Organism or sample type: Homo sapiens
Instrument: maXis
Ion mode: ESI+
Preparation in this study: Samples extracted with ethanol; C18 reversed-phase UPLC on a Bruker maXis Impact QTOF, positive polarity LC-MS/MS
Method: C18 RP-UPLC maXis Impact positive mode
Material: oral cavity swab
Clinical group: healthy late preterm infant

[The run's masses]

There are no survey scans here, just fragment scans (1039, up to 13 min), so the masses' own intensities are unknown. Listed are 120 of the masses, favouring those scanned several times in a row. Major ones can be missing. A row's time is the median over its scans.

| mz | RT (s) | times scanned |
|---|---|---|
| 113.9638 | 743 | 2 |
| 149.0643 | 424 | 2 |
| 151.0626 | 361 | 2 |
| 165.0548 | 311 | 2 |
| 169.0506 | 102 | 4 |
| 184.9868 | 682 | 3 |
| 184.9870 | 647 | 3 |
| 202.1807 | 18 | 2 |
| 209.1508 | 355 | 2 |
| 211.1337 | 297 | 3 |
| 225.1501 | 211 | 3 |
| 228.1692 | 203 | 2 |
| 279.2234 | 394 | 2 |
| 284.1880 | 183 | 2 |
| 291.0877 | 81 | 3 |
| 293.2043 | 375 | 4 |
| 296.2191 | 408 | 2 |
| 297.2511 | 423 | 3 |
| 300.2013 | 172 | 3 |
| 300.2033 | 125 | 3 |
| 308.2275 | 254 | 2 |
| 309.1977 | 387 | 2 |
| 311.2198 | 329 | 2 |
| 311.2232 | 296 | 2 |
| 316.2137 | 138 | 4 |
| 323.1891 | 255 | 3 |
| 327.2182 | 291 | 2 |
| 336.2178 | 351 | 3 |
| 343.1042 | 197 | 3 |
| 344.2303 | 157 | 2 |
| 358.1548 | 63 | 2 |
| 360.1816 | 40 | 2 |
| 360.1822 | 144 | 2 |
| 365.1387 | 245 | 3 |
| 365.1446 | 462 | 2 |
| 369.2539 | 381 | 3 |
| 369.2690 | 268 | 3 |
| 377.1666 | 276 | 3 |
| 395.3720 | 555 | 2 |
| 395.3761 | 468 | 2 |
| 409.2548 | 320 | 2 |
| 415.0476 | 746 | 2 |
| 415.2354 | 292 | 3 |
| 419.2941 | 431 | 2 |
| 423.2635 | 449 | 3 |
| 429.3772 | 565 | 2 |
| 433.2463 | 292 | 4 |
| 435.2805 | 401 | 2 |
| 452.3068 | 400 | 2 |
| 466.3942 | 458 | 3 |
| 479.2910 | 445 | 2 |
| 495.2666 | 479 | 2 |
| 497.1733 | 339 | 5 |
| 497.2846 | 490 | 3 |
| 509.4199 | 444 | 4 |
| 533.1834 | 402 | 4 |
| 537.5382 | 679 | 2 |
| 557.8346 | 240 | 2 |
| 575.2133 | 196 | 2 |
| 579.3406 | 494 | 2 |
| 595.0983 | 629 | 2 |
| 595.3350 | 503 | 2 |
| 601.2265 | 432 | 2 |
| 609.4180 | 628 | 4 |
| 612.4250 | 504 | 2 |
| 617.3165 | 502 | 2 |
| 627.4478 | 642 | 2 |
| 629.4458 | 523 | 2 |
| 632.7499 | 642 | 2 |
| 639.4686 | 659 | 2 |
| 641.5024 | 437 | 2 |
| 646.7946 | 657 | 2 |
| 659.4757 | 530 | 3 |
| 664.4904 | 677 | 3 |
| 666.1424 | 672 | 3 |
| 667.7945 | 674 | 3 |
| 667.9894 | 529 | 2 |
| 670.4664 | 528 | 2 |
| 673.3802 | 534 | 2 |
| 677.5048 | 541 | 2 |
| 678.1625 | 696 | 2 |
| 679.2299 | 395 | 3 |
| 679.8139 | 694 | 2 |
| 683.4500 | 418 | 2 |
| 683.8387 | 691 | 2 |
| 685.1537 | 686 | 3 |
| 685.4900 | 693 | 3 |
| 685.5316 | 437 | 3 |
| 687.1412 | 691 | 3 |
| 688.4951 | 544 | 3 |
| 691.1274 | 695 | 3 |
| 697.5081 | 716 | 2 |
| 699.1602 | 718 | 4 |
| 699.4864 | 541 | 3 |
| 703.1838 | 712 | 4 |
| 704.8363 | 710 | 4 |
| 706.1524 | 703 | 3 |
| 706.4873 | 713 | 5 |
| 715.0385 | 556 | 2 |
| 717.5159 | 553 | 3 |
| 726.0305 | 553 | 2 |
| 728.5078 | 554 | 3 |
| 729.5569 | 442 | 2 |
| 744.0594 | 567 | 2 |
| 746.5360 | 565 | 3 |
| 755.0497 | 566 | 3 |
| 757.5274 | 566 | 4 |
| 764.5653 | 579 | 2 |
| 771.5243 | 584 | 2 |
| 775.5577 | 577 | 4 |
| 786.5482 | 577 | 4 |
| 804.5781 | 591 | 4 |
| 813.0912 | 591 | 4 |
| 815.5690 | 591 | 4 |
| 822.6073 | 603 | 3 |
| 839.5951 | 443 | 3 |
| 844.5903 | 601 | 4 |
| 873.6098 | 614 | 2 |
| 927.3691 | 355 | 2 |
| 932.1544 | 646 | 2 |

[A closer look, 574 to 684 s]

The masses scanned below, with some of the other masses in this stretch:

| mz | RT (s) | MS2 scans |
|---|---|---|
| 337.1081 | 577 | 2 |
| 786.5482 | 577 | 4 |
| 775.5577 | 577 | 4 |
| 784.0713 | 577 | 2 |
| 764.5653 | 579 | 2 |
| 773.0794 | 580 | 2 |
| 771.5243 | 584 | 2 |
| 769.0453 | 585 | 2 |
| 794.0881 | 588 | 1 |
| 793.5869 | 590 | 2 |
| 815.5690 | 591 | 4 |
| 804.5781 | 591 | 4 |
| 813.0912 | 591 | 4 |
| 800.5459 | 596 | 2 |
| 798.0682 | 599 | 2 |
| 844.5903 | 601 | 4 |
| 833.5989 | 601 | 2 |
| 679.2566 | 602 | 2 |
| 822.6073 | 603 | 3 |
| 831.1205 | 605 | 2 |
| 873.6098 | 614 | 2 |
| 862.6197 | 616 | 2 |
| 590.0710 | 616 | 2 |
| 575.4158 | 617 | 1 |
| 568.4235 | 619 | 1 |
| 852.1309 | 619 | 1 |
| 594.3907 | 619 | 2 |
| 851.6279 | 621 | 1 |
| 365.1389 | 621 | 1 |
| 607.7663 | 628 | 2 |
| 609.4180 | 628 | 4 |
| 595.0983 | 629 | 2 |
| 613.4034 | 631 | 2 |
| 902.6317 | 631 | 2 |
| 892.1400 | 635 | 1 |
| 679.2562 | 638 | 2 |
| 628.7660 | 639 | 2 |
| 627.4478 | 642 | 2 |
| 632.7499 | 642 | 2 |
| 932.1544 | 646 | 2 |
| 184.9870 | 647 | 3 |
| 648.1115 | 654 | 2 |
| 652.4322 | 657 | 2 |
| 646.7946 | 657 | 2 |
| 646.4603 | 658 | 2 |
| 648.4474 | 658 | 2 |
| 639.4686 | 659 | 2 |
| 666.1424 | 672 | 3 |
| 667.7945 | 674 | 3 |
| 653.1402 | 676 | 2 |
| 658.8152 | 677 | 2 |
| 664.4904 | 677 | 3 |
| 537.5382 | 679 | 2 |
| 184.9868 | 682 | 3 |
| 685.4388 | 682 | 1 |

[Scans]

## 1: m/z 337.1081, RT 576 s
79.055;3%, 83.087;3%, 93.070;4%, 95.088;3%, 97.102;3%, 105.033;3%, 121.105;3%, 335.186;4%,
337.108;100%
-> Ion formula probably C18H18NaO5+. This scan alone may not settle the call. (p = 0.68).
Annotated peaks:
- 79.055 = C6H7+
- 83.087 = C6H11+
- 93.070 = C7H9+
- 97.102 = C7H13+
- 337.108 = precursor

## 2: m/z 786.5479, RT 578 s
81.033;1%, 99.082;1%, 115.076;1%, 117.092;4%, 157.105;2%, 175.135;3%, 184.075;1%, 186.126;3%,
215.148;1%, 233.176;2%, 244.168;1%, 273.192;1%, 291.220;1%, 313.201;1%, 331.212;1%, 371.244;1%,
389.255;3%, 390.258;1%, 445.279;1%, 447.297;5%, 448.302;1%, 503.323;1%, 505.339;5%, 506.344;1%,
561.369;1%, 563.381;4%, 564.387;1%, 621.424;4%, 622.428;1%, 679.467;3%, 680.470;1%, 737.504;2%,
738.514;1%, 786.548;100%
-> Ion formula probably C44H78NNaO7P+. This ion alone may not settle the call.

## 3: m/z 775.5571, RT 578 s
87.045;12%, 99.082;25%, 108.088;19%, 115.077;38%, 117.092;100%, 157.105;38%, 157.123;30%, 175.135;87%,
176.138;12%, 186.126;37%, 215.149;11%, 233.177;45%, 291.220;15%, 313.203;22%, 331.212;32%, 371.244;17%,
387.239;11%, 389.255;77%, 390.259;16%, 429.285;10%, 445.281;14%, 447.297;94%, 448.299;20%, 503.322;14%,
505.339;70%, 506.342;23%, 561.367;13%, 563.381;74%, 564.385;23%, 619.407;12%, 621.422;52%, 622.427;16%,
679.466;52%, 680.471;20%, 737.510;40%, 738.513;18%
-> Small ions: 87.045 C4H7O2+. No formula scored well. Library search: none.

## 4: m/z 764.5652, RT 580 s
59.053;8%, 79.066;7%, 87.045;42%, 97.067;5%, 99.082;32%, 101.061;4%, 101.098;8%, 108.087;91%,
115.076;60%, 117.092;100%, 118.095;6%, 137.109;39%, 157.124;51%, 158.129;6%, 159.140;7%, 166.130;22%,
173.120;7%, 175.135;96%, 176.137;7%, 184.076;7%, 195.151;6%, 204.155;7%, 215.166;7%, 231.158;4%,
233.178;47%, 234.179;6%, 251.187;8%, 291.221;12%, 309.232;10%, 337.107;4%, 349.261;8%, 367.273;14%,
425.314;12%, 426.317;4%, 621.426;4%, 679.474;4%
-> A weak lead: PC O-36:6, C44H78NO7P, [M+H]+. This scan alone may not settle the call. (p = 0.66).
Annotated peaks:
- 87.045 = C4H7O2+
- 99.082 = C6H11O+
- 101.061 = C5H9O2+
- 101.098 = C6H13O+
- 115.076 = C6H11O2+
- 117.092 = C6H13O2+
- 157.124 = C9H17O2+
- 159.140 = C9H19O2+
- 173.120 = C9H17O3+
- 175.135 = C9H19O3+
- 215.166 = C12H23O3+
- 231.158 = C12H23O4+
- 233.178 = C12H25O4+
- 621.426 = C36H62O6P+
- 679.474 = C39H68O7P+

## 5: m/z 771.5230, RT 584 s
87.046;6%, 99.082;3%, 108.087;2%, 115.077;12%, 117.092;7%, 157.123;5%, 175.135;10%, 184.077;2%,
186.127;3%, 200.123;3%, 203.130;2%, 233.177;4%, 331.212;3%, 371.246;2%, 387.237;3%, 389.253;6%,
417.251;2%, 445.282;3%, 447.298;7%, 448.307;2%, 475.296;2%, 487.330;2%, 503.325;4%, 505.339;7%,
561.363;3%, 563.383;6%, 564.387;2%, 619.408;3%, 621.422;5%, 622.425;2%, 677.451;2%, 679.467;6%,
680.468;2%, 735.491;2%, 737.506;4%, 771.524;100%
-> Ion formula probably C42H76O10P+.
Annotated peaks:
- 87.046 = C4H7O2+
- 99.082 = C6H11O+
- 115.077 = C6H11O2+
- 117.092 = C6H13O2+
- 157.123 = C9H17O2+
- 175.135 = C9H19O3+
- 203.130 = C10H19O4+
- 233.177 = C12H25O4+
- 331.212 = C17H31O6+
- 371.246 = C20H35O6+
- 619.408 = C32H60O9P+
- 677.451 = C39H66O7P+
- 679.467 = C39H68O7P+
- 771.524 = precursor

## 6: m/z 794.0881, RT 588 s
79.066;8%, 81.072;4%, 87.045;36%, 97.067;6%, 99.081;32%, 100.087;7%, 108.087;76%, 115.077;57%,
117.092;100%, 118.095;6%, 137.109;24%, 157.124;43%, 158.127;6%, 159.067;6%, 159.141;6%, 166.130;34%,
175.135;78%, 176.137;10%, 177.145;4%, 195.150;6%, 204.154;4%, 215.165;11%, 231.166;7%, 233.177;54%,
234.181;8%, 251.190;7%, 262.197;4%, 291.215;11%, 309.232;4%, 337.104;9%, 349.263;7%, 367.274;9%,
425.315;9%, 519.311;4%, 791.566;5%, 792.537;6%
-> Small ions: 159.141 C9H19O2+, 137.109 C8H13N2+, 87.045 C4H7O2+. No formula scored well. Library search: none.

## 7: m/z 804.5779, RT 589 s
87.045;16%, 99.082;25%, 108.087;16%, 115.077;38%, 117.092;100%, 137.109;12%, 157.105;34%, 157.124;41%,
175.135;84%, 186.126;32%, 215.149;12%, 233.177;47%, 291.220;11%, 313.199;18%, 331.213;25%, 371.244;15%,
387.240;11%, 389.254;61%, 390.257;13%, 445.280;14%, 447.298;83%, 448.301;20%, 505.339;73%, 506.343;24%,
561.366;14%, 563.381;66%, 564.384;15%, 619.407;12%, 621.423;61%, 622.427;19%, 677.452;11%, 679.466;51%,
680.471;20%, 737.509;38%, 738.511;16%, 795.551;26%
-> Small ions: 137.109 C8H13N2+, 87.045 C4H7O2+. No formula scored well. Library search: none.

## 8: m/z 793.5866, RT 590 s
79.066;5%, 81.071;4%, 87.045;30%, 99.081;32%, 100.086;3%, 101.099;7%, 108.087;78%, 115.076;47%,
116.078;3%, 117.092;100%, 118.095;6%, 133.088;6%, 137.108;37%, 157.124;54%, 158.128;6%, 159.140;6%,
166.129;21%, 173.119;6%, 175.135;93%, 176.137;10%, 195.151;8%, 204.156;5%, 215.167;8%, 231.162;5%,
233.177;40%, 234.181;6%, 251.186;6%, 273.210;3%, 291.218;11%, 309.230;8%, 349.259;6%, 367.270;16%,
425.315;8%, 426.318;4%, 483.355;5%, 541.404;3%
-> Small ions: 159.140 C9H19O2+, 87.045 C4H7O2+. No formula scored well. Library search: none.

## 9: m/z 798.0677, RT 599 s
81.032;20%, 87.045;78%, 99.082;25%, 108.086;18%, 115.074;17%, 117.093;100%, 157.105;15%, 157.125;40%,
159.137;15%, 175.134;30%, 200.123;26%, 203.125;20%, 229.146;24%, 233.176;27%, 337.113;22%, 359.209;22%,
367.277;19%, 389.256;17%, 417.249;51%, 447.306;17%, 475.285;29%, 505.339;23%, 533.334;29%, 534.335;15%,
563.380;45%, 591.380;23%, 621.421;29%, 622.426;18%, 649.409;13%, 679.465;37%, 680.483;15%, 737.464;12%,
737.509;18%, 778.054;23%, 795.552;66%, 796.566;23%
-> Small ions: 157.125 C9H17O2+, 87.045 C4H7O2+. No formula scored well. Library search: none.

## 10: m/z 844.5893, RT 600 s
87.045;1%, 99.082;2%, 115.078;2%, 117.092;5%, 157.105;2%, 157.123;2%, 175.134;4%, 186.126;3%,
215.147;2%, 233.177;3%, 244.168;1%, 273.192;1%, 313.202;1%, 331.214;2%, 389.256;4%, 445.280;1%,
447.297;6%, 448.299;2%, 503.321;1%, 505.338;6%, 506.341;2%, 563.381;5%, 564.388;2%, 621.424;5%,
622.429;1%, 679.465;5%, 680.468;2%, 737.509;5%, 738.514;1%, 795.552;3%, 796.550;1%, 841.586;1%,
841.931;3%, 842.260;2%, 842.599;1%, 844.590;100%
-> Small ions: 115.078 C6H11O2+, 87.045 C4H7O2+. No formula scored well. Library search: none.

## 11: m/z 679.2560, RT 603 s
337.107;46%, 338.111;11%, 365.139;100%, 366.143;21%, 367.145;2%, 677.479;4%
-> Tentative formulas, best first: C33H43O15+, score 0.19; C40H39O10+, score 0.10. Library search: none.

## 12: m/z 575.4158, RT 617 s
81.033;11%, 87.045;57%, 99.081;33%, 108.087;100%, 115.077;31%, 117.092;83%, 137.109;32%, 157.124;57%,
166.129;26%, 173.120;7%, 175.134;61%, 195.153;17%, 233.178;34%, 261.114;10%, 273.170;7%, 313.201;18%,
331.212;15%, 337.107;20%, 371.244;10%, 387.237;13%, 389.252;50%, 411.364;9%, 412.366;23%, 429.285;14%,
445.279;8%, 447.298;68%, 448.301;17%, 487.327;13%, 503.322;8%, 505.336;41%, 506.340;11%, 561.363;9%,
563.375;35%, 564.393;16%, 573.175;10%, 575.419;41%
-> Small ions: 137.109 C8H13N2+, 87.045 C4H7O2+. No formula scored well. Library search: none.

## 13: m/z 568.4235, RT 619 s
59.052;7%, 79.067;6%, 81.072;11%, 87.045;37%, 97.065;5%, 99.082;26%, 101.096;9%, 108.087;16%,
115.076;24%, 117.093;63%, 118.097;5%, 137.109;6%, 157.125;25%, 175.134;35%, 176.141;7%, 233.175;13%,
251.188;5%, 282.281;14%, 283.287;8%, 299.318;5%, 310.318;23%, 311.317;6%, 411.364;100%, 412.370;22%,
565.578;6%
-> Small ions: 137.109 C8H13N2+, 87.045 C4H7O2+, 81.072 C6H9+. No formula scored well. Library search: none.

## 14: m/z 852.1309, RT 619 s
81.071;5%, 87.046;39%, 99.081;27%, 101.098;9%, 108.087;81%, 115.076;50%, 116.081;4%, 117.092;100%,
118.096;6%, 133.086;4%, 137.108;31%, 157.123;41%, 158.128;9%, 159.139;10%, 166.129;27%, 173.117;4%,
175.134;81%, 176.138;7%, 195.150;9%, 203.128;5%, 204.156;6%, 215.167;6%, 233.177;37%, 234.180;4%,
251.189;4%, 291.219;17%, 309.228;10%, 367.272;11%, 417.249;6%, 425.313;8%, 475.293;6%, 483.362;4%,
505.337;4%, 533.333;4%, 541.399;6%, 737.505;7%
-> Small ions: 87.046 C4H7O2+, 81.071 C6H9+. No formula scored well. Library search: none.

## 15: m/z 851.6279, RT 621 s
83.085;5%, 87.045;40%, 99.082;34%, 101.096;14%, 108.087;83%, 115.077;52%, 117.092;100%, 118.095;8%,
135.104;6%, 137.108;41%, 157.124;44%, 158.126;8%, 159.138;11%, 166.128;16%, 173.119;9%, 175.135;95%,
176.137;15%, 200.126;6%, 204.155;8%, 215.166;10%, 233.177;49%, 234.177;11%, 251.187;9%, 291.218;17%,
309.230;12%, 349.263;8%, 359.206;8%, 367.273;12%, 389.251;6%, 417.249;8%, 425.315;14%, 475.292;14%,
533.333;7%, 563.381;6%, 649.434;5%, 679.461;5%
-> Small ions: 87.045 C4H7O2+, 83.085 C6H11+. No formula scored well. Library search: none.

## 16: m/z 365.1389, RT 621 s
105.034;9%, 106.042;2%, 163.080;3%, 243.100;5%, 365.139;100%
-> Ion formula probably C20H22NaO5+. This scan alone may not settle the call. (p = 0.87).
Annotated peaks:
- 105.034 = C7H5O+
- 243.100 = C13H16NaO3+
- 365.139 = precursor

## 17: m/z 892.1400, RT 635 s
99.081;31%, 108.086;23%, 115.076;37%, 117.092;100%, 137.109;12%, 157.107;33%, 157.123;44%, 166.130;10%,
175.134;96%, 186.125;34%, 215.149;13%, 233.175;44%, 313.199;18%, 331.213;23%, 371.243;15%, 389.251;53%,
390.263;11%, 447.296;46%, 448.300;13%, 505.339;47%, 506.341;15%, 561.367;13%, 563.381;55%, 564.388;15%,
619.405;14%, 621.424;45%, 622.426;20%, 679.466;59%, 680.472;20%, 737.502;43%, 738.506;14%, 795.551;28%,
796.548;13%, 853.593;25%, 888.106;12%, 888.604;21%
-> Small ions: 137.109 C8H13N2+. No formula scored well. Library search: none.

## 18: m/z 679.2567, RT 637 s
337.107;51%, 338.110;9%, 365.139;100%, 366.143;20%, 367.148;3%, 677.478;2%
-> Tentative formulas, best first: C40H39O10+, score 0.13. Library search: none.

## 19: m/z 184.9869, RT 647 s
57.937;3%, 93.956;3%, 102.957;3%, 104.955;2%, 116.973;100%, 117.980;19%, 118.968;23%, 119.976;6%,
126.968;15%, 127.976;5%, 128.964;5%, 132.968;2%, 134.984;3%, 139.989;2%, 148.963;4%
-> Likely inorganic or metal-containing ion. (p = 0.80)

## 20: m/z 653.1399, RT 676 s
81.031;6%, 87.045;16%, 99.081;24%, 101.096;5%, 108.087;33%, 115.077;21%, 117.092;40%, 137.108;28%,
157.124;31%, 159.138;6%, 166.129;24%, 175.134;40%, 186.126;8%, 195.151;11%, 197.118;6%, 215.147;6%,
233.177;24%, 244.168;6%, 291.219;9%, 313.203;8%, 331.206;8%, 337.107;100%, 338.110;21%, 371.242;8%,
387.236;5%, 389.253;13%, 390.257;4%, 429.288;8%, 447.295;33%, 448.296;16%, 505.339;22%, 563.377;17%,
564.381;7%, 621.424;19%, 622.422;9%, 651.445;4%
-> Small ions: 87.045 C4H7O2+. No formula scored well. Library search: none.

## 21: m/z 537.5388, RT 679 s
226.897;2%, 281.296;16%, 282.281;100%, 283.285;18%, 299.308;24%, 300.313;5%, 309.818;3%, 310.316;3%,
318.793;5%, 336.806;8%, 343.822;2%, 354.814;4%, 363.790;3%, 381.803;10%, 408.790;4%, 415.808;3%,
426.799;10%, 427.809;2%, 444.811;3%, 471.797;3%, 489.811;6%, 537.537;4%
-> Tentatively N-[2-(hexadecanoylamino)ethyl]hexadecanamide, CCCCCCCCCCCCCCCC(=O)NCCNC(=O)CCCCCCCCCCCCCCC or a related isomer (C34H68N2O2, [M+H]+). (p = 0.66).
Annotated peaks:
- 281.296 = C18H37N2+
- 282.281 = C18H36NO+
- 299.308 = C18H39N2O+
- 537.537 = precursor

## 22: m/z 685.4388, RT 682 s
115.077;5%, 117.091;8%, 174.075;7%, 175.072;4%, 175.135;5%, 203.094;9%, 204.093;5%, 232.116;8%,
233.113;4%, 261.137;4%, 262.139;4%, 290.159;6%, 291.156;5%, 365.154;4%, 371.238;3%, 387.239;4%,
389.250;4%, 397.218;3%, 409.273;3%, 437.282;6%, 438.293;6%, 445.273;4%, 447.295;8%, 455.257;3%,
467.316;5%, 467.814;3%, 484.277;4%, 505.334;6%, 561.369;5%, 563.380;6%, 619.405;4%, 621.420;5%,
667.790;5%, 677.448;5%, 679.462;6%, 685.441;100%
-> Ion formula C42H63NaO4P+; adduct and structure open. This ion alone may not settle the call.

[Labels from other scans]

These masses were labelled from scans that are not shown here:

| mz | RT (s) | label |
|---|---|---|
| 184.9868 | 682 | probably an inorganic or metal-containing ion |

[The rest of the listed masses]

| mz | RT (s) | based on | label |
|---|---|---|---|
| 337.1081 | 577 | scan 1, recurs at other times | tentatively C18H18NaO5+ (perhaps background, or a peak's tail) |
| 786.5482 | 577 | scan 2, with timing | probably [M+Na]+ of the molecule that gives 764.5653 (tentatively PC O-36:6) |
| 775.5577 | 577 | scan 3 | unknown |
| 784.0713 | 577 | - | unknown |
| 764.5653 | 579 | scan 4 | tentatively PC O-36:6, C44H78NO7P [M+H]+ |
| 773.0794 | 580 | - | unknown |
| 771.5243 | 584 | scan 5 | tentatively C42H76O10P+ |
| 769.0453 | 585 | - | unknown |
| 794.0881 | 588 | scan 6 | unknown |
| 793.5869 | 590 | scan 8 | unknown |
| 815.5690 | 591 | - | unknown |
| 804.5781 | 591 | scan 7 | unknown |
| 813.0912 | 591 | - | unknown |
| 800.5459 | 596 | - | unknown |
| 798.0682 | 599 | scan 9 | unknown |
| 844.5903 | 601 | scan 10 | unknown |
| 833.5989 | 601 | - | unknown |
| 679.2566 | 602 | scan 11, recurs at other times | unknown (perhaps background, or a peak's tail) |
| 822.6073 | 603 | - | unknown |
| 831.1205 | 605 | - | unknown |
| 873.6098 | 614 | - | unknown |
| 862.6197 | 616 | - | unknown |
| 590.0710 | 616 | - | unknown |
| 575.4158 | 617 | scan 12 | unknown |
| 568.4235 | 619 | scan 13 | unknown |
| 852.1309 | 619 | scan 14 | unknown |
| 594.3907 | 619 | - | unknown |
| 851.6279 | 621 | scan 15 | unknown |
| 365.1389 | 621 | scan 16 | tentatively C20H22NaO5+ |
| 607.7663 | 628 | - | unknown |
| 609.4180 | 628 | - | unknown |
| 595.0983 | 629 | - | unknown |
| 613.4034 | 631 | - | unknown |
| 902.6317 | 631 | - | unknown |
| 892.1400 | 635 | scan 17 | unknown |
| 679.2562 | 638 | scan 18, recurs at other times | unknown (perhaps background, or a peak's tail) |
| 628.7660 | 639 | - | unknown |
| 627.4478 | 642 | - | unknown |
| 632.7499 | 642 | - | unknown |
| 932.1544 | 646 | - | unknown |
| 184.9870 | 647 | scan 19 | probably an inorganic or metal-containing ion |
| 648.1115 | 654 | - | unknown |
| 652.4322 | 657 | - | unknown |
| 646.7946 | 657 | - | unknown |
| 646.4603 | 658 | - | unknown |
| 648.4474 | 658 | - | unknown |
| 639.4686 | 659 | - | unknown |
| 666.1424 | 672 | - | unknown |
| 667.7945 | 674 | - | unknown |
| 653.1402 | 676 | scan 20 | unknown |
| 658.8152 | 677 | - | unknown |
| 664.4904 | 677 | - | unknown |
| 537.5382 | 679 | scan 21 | tentatively N-[2-(hexadecanoylamino)ethyl]hexadecanamide or an isomer, C34H68N2O2 [M+H]+, usually a lab contaminant |
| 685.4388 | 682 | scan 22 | probably C42H63NaO4P+ |

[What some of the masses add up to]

- At 579 s, 2 masses probably come from one molecule, tentatively PC O-36:6 (C44H78NO7P): 764.5653 [M+H]+ and 786.5482 [M+Na]+.